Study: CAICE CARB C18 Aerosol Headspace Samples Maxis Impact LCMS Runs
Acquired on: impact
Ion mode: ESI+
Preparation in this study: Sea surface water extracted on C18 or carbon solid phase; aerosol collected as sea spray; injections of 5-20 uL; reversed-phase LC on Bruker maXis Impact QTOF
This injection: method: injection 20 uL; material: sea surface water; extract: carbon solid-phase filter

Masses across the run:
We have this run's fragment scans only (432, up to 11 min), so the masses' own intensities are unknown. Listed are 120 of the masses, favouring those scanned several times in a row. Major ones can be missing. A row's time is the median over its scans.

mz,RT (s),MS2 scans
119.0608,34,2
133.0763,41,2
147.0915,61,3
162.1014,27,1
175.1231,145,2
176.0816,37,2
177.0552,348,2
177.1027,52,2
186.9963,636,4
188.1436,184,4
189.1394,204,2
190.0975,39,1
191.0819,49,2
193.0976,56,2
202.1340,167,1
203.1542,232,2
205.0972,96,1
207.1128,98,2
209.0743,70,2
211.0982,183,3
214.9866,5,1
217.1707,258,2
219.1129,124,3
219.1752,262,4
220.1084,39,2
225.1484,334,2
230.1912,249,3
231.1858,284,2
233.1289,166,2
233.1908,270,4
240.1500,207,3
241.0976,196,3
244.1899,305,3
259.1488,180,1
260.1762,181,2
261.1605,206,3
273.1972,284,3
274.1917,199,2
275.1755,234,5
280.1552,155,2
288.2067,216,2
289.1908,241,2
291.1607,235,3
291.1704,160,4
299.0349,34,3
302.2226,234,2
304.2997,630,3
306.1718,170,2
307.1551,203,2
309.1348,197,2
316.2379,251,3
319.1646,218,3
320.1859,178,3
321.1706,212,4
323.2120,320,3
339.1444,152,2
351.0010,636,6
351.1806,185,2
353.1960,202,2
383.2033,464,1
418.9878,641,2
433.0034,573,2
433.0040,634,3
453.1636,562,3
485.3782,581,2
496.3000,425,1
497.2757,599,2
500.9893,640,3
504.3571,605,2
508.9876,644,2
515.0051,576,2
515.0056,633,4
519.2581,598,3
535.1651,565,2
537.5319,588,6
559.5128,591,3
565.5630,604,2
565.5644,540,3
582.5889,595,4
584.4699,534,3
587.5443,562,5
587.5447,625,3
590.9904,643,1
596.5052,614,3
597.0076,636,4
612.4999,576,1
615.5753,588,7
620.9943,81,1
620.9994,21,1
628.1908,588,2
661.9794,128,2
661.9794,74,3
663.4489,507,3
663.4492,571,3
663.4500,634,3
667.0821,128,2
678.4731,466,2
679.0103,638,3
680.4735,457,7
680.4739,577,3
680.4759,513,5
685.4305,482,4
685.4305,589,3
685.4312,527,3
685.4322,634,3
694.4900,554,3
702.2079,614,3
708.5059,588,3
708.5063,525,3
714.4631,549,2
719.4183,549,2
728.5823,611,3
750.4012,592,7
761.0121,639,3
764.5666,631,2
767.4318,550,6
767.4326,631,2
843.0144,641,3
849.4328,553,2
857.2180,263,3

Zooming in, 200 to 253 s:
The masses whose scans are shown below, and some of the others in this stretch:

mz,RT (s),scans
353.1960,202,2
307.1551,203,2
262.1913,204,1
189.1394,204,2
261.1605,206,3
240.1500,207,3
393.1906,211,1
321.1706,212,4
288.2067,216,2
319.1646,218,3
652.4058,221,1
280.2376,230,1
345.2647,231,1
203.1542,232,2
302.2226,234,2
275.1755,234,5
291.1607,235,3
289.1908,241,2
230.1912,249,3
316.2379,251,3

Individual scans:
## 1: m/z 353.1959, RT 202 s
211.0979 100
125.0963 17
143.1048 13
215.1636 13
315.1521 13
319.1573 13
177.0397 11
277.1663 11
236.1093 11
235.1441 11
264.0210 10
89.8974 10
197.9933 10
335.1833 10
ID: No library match. Tentative formulas, best first: C20H25N4O2+ 0.24.

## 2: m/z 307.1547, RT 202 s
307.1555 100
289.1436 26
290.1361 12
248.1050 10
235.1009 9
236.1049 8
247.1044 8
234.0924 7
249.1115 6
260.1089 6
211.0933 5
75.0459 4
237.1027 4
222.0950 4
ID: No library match. Formula: undetermined. Mass differences fit H2O to 289.1436. Low-mass fragments fit 75.0459 C3H7O2+.

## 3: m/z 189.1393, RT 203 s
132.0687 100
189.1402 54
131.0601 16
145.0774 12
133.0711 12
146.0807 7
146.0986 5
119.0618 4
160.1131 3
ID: [M+H]+ of C12H16N2; best candidate, uncertain: 2-pentyl-1H-benzimidazole, CCCCCc1nc2ccccc2[nH]1. This scan alone may not settle the call.
Structure candidates for C12H16N2 [M+H]+, most likely first:
- 2-pentyl-1H-benzimidazole, CCCCCc1nc2ccccc2[nH]1, p=0.58
- 2-(3-methylbutyl)-1H-pyrrolo[2,3-b]pyridine, CC(C)CCc1cc2cccnc2[nH]1, p=0.05
- none of these, p=0.37
Fragment ions:
- 189.1402 precursor
- 145.0774 C9H9N2+ loss of C3H8
- 131.0601 C8H7N2+ loss of C4H10
- 119.0618 C7H7N2+ loss of C5H10

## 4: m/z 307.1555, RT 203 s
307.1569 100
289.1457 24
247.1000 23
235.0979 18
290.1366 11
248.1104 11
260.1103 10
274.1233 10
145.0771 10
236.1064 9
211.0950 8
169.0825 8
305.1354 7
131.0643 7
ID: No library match. Tentative formulas, best first: C17H24ClN2O+ 0.16. Mass differences fit H2O to 289.1457.

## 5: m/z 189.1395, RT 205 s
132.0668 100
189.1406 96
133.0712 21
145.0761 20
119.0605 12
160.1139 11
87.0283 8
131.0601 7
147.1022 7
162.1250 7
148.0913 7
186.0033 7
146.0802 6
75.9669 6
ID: [M+H]+ of C12H16N2; best candidate, uncertain: 2-pentyl-1H-benzimidazole, CCCCCc1nc2ccccc2[nH]1. This scan alone may not settle the call.
Structure candidates for C12H16N2 [M+H]+, most likely first:
- 2-pentyl-1H-benzimidazole, CCCCCc1nc2ccccc2[nH]1, p=0.56
- 2-(3-methylbutyl)-1H-pyrrolo[2,3-b]pyridine, CC(C)CCc1cc2cccnc2[nH]1, p=0.04
- none of these, p=0.40
Fragment ions:
- 189.1406 precursor
- 160.1139 C11H14N+ loss of CH3N
- 145.0761 C9H9N2+ loss of C3H8
- 131.0601 C8H7N2+ loss of C4H10
- 119.0605 C7H7N2+ loss of C5H10

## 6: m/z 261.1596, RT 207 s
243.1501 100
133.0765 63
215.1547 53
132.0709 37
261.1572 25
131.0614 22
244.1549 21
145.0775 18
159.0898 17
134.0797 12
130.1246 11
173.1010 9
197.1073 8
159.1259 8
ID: Ion C15H21N2O2+, likely [M+H]+ of C15H20N2O2; structure open.
Structure candidates for C15H20N2O2 [M+H]+, most likely first:
- O=C(O)CCCCCCCc1nc2ccccc2[nH]1 (in silico), p=0.21
- none of these, p=0.79
Fragment ions:
- 261.1572 precursor
- 243.1501 C15H19N2O+ loss of H2O
- 215.1547 C14H19N2+ loss of CH2O2
- 197.1073 C13H13N2+
- 159.0898 C10H11N2+
- 145.0775 C9H9N2+
- 133.0765 C8H9N2+
- 131.0614 C8H7N2+

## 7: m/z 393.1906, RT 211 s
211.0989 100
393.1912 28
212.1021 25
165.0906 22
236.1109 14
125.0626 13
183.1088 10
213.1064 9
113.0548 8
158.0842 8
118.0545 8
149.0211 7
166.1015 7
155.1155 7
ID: Ion formula probably C21H29O7+. This scan alone may not settle the call.
Fragment ions:
- 393.1912 precursor
- 211.0989 C11H15O4+
- 165.0906 C10H13O2+

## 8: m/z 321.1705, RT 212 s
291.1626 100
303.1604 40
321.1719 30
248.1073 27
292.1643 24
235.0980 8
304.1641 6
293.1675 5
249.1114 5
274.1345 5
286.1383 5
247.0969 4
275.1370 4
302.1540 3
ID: Likely metal adduct ion.

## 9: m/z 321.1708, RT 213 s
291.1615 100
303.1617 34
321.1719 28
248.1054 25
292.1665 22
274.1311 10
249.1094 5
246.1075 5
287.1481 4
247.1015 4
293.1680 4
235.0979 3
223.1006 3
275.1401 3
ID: Likely metal adduct ion.

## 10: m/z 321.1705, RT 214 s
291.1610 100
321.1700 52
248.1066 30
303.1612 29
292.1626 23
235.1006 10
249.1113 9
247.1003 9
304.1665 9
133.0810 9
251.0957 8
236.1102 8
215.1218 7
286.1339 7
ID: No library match. Tentative formulas, best first: C18H26ClN2O+ 0.16. Mass differences fit H2O to 303.1612, CH2O to 291.1610.

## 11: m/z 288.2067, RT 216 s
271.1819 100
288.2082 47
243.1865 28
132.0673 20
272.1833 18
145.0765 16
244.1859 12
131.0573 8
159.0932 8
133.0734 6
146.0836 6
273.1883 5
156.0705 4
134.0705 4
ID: Ion C17H26N3O+, likely [M+H]+ of C17H25N3O; structure open.
Structure candidates for C17H25N3O [M+H]+, most likely first:
- NC(=O)CCCCCCCCCc1nc2ccccc2[nH]1 (in silico), p=0.14
- none of these, p=0.86
Fragment ions:
- 288.2082 precursor
- 271.1819 C17H23N2O+ loss of NH3
- 243.1865 C16H23N2+ loss of CH3NO
- 159.0932 C10H11N2+
- 145.0765 C9H9N2+

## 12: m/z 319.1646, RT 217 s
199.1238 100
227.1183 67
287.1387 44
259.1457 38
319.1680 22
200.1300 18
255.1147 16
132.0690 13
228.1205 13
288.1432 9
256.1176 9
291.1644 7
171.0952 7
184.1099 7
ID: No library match. Formula: undetermined. Mass differences fit CH4O to 287.1387, C2H4O2 to 259.1457.

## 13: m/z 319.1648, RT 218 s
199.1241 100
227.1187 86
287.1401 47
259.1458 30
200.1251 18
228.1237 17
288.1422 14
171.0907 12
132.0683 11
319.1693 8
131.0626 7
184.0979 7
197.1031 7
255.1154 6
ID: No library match. Formula: undetermined. Mass differences fit CH4O to 287.1401, C2H4O2 to 259.1458.

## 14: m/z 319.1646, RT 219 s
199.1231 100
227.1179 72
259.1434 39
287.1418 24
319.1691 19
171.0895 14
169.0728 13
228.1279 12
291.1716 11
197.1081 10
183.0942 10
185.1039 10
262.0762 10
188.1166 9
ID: Ion formula probably C17H23N2O4+.
Fragment ions:
- 291.1716 C16H23N2O3+ loss of CO
- 287.1418 C16H19N2O3+ loss of CH4O
- 259.1434 C15H19N2O2+ loss of C2H4O2
- 227.1179 C14H15N2O+ loss of C3H8O3
- 199.1231 C13H15N2+
- 197.1081 C13H13N2+

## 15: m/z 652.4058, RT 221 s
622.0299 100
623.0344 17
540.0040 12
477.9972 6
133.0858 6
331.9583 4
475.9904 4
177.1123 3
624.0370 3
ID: Ion formula probably C28H62NO15+. This scan alone may not settle the call. Some main peaks are unassigned, so the spectrum may be mixed.

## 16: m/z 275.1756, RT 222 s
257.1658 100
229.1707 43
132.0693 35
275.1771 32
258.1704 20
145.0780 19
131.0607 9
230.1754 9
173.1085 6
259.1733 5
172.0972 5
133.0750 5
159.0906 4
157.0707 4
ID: Likely 9-(1H-benzimidazol-2-yl)nonanoic acid, O=C(O)CCCCCCCCc1nc2ccccc2[nH]1 (C16H22N2O2, [M+H]+).
Structure candidates for C16H22N2O2 [M+H]+, most likely first:
- 9-(1H-benzimidazol-2-yl)nonanoic acid, O=C(O)CCCCCCCCc1nc2ccccc2[nH]1, p=0.70
- none of these, p=0.30
Fragment ions:
- 275.1771 precursor
- 257.1658 C16H21N2O+ loss of H2O
- 229.1707 C15H21N2+ loss of CH2O2
- 173.1085 C11H13N2+ (piece *CCCCc1nc2ccccc2[nH]1)
- 159.0906 C10H11N2+ (piece *CCCc1nc2ccccc2[nH]1)
- 131.0607 C8H7N2+ (piece *Cc1nc2ccccc2[nH]1)

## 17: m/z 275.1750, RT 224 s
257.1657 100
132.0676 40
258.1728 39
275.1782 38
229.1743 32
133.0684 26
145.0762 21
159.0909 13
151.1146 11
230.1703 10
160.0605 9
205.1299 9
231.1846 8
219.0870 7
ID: Ion C16H23N2O2+, likely [M+H]+ of C16H22N2O2; structure open. This scan alone may not settle the call.
Fragment ions:
- 275.1782 precursor
- 257.1657 C16H21N2O+ loss of H2O
- 231.1846 C15H23N2+ loss of CO2
- 159.0909 C10H11N2+
- 145.0762 C9H9N2+

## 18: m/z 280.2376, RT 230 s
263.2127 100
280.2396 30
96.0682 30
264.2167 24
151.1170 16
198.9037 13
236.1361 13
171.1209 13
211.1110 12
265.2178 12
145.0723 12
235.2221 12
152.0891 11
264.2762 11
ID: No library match. Tentative formulas, best first: C16H30N3O+ 0.74. Top candidate: [M+H]+ of C16H29N3O. Mass differences fit NH3 to 263.2127.

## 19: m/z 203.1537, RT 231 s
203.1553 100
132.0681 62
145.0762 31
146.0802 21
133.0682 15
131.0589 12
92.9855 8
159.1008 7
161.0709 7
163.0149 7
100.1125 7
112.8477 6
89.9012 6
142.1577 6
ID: Ion C13H19N2+, likely [M+H]+ of C13H18N2; structure open.
Structure candidates for C13H18N2 [M+H]+, most likely first:
- 2-hexyl-1H-benzimidazole, CCCCCCc1nc2ccccc2[nH]1, p=0.34
- none of these, p=0.66
Fragment ions:
- 203.1553 precursor
- 145.0762 C9H9N2+ loss of C4H10
- 131.0589 C8H7N2+ loss of C5H12
- 100.1125 C6H14N+

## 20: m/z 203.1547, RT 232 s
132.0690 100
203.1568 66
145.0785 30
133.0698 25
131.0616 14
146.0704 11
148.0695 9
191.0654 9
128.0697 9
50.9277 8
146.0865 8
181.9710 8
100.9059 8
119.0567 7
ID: Ion C13H19N2+, likely [M+H]+ of C13H18N2; structure open. This scan alone may not settle the call.
Structure candidates for C13H18N2 [M+H]+, most likely first:
- 2-hexyl-1H-benzimidazole, CCCCCCc1nc2ccccc2[nH]1, p=0.15
- none of these, p=0.85
Fragment ions:
- 131.0616 C8H7N2+ loss of C5H12

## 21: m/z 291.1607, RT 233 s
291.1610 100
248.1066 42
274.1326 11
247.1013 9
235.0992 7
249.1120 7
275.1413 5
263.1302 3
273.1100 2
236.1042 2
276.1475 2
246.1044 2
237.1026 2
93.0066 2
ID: Ion C18H19N4+, likely [M+H]+ of C18H18N4; structure open.
Structure candidates for C18H18N4 [M+H]+, most likely first:
- spiro[1,3-dihydroimidazo[4,5-b]phenazine-2,1'-cyclohexane], c1ccc2nc3cc4c(cc3nc2c1)NC1(CCCCC1)N4, p=0.22
- none of these, p=0.78
Fragment ions:
- 291.1610 precursor
- 274.1326 C18H16N3+ loss of NH3
- 263.1302 C16H15N4+ loss of C2H4
- 246.1044 C16H12N3+ loss of C2H7N
- 235.0992 C14H11N4+ loss of C4H8

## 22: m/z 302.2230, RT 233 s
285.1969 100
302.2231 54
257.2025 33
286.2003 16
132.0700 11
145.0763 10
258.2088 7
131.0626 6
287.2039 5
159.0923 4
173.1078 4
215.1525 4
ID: Ion C18H28N3O+, likely [M+H]+ of C18H27N3O; structure open.
Structure candidates for C18H27N3O [M+H]+, most likely first:
- NC(=O)CCCCCCCCCCc1nc2ccccc2[nH]1 (in silico), p=0.21
- none of these, p=0.79
Fragment ions:
- 302.2231 precursor
- 285.1969 C18H25N2O+ loss of NH3
- 257.2025 C17H25N2+ loss of CH3NO
- 145.0763 C9H9N2+

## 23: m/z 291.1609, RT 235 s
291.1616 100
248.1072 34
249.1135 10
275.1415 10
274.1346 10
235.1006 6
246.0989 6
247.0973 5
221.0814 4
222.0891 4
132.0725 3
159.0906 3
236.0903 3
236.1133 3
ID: Ion C18H19N4+, likely [M+H]+ of C18H18N4; structure open. This scan alone may not settle the call.
Structure candidates for C18H18N4 [M+H]+, most likely first:
- spiro[1,3-dihydroimidazo[4,5-b]phenazine-2,1'-cyclohexane], c1ccc2nc3cc4c(cc3nc2c1)NC1(CCCCC1)N4, p=0.19
- none of these, p=0.81
Fragment ions:
- 291.1616 precursor
- 274.1346 C18H16N3+ loss of NH3
- 247.0973 C15H11N4+ loss of C3H8
- 235.1006 C14H11N4+ loss of C4H8
- 221.0814 C13H9N4+ loss of C5H10
- 159.0906 C10H11N2+

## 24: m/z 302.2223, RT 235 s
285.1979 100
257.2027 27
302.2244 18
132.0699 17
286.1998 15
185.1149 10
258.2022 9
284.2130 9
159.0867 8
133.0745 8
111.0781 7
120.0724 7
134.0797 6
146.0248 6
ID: Ion C18H28N3O+, likely [M+H]+ of C18H27N3O; structure open. This scan alone may not settle the call.
Structure candidates for C18H27N3O [M+H]+, most likely first:
- NC(=O)CCCCCCCCCCc1nc2ccccc2[nH]1 (in silico), p=0.17
- none of these, p=0.83
Fragment ions:
- 302.2244 precursor
- 285.1979 C18H25N2O+ loss of NH3
- 284.2130 C18H26N3+ loss of H2O
- 257.2027 C17H25N2+ loss of CH3NO

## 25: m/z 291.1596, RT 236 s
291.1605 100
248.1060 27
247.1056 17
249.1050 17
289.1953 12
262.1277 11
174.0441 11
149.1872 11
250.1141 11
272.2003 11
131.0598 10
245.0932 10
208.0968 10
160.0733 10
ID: Composition C18H19N4+; not identified further. This scan alone may not settle the call.

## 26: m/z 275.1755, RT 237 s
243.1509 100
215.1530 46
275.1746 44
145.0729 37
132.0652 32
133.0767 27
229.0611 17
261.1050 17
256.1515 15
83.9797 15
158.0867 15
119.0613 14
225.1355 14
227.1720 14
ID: Composition C16H23N2O2+; not identified further. This scan alone may not settle the call.

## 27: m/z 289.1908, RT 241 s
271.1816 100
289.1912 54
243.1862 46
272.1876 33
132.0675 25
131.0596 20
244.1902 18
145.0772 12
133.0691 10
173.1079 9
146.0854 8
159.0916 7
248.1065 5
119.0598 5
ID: Ion C17H25N2O2+, likely [M+H]+ of C17H24N2O2; structure open.
Structure candidates for C17H24N2O2 [M+H]+, most likely first:
- O=C(O)CCCCCCCCCc1nc2ccccc2[nH]1 (in silico), p=0.19
- none of these, p=0.81
Fragment ions:
- 289.1912 precursor
- 271.1816 C17H23N2O+ loss of H2O
- 243.1862 C16H23N2+ loss of CH2O2
- 173.1079 C11H13N2+
- 159.0916 C10H11N2+
- 145.0772 C9H9N2+
- 131.0596 C8H7N2+
- 119.0598 C7H7N2+

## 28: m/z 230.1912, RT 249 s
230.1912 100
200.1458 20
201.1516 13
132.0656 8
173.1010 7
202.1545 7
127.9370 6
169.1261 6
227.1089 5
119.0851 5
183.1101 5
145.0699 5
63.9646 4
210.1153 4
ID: Ion formula probably C16H24N+. This scan alone may not settle the call.

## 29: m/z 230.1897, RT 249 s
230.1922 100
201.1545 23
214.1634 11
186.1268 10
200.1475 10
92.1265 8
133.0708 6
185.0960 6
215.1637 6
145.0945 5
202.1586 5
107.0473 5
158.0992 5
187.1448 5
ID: Ion formula probably C16H24N+. This scan alone may not settle the call.

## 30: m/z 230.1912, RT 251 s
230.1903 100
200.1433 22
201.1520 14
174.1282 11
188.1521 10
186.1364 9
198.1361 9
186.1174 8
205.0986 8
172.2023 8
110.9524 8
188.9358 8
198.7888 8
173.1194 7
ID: Ion formula probably C16H24N+. This scan alone may not settle the call.

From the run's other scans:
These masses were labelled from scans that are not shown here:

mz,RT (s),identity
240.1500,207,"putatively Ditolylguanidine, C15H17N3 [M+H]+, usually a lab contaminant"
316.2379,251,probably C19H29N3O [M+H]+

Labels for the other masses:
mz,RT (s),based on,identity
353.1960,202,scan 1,unassigned
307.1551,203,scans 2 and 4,unassigned
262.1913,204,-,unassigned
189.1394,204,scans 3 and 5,"tentatively 2-pentyl-1H-benzimidazole, C12H16N2 [M+H]+"
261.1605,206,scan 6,probably C15H20N2O2 [M+H]+
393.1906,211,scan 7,tentatively C21H29O7+
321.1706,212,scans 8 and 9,probably a metal adduct ion
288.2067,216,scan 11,probably C17H25N3O [M+H]+
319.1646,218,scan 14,tentatively C17H23N2O4+
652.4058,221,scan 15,tentatively C28H62NO15+ (the spectrum may be mixed)
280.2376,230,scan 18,unassigned
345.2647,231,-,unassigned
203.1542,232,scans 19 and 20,probably C13H18N2 [M+H]+
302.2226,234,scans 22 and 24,probably C18H27N3O [M+H]+
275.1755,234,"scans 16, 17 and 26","likely 9-(1H-benzimidazol-2-yl)nonanoic acid, C16H22N2O2 [M+H]+"
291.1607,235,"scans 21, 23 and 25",probably C18H18N4 [M+H]+
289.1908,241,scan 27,probably C17H24N2O2 [M+H]+
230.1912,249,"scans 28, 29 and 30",tentatively C16H24N+